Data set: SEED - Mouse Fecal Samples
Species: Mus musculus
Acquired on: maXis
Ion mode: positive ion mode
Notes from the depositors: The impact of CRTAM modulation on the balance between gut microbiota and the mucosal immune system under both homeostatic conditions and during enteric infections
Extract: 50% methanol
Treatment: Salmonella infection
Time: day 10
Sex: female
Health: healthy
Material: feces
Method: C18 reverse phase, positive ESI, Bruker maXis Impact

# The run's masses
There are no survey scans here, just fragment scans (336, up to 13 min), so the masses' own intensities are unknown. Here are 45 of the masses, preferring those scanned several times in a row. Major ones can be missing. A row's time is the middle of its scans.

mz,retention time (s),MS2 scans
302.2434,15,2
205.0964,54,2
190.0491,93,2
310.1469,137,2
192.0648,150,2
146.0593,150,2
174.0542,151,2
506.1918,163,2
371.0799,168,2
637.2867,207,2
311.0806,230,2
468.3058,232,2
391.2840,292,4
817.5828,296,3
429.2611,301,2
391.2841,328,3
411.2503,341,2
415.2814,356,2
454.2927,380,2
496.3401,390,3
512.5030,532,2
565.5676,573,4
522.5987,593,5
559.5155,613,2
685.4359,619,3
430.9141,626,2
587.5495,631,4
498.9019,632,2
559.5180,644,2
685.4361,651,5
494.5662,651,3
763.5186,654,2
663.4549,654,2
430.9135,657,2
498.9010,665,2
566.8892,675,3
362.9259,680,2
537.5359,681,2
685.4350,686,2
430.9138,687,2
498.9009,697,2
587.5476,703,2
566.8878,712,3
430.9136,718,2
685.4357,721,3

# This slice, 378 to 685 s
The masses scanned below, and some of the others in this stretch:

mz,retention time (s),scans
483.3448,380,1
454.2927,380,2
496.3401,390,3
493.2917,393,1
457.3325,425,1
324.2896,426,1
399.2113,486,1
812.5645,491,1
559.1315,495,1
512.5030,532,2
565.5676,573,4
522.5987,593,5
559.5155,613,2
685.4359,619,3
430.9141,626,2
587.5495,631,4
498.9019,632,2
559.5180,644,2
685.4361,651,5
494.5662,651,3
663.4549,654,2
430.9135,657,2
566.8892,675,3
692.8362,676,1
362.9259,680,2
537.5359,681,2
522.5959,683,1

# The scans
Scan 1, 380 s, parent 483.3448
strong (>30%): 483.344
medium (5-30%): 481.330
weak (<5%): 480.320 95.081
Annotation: Composition C29H48NaO4+; not identified further. Another ion of the same compound would help confirm this.

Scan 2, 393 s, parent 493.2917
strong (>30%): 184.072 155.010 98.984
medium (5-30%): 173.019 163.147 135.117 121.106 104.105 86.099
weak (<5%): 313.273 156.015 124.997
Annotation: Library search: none. No formula scored well. By mass alone: 163.147 C12H19+, 135.117 C10H15+.

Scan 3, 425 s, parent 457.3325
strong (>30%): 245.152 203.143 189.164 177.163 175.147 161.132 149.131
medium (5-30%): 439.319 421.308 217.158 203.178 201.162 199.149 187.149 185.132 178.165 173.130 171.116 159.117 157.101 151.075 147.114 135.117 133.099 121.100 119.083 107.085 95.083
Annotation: C29H45O4+; most likely C29H44O4 as [M+H]+. No structure assigned. Estimated probability 0.79.
Fragment ions:
- m/z 439.319 C29H43O3+ loss of H2O
- m/z 421.308 C29H41O2+ loss of 2 H2O
- m/z 245.152 C16H21O2+
- m/z 217.158 C15H21O+
- m/z 203.178 C15H23+
- m/z 203.143 C14H19O+
- m/z 201.162 C15H21+
- m/z 189.164 C14H21+
- m/z 185.132 C14H17+
- m/z 177.163 C13H21+
- m/z 175.147 C13H19+
- m/z 171.116 C13H15+
- m/z 161.132 C12H17+
- m/z 159.117 C12H15+
- m/z 157.101 C12H13+
- m/z 151.075 C9H11O2+
- m/z 149.131 C11H17+
- m/z 135.117 C10H15+
- m/z 121.100 C9H13+
- m/z 107.085 C8H11+

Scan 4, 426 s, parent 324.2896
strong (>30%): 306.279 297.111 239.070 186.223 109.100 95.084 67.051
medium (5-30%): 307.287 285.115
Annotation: Best ion formula, uncertain: C20H38NO2+.

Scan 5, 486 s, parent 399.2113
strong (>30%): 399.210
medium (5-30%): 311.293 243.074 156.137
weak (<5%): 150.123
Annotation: Best ion formula, uncertain: C23H31N2O2S+. This scan alone may not settle the call.

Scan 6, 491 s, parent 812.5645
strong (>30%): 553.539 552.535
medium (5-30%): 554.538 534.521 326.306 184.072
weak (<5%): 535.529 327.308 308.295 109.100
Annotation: C41H83NO12P+; most likely C41H82NO12P as [M+H]+. No structure assigned. Estimated probability 0.85.
Fragment ions:
- m/z 552.535 C35H70NO3+
- m/z 534.521 C35H68NO2+
- m/z 184.072 C5H15NO4P+

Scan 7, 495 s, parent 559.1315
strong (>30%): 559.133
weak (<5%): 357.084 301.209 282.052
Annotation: Likely siloxane background ion. This scan alone may not settle the call. Estimated probability 0.93.

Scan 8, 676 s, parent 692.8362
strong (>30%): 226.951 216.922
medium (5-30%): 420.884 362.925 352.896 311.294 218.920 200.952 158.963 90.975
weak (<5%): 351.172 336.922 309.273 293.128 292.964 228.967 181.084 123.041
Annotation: Likely inorganic or metal-containing ion. Estimated probability 0.80.

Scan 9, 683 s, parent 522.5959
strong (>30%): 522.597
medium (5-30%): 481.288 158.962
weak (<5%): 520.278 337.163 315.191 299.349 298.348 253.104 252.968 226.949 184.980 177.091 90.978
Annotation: Best ion formula, uncertain: C36H76N+. This scan alone may not settle the call.

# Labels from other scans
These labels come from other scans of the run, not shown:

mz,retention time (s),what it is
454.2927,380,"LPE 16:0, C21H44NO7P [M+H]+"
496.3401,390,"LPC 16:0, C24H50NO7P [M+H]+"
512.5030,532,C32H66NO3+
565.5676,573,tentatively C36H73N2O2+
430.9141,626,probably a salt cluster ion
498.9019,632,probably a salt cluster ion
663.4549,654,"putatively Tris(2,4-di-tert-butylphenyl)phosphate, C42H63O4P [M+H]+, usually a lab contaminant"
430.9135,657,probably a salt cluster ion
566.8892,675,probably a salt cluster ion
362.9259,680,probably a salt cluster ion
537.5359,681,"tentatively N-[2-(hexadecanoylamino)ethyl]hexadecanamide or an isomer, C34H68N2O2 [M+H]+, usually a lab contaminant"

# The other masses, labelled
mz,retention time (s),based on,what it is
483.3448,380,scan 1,probably C29H48NaO4+
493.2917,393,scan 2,unassigned
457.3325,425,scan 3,probably C29H44O4 [M+H]+
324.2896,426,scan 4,tentatively C20H38NO2+
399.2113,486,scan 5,tentatively C23H31N2O2S+
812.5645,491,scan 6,probably C41H82NO12P [M+H]+
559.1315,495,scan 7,probably a siloxane background ion
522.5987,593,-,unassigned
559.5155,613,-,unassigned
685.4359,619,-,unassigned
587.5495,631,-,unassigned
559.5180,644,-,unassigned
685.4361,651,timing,"probably [M+Na]+ of the molecule that gives 663.4549 (putatively Tris(2,4-di-tert-butylphenyl)phosphate), usually a lab contaminant"
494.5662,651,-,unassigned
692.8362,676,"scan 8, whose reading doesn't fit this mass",unassigned
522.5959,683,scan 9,tentatively C36H76N+

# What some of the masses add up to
- At 654 s, 2 masses probably come from one molecule, putatively Tris(2,4-di-tert-butylphenyl)phosphate (C42H63O4P), usually a lab contaminant: 663.4549 [M+H]+ and 685.4361 [M+Na]+.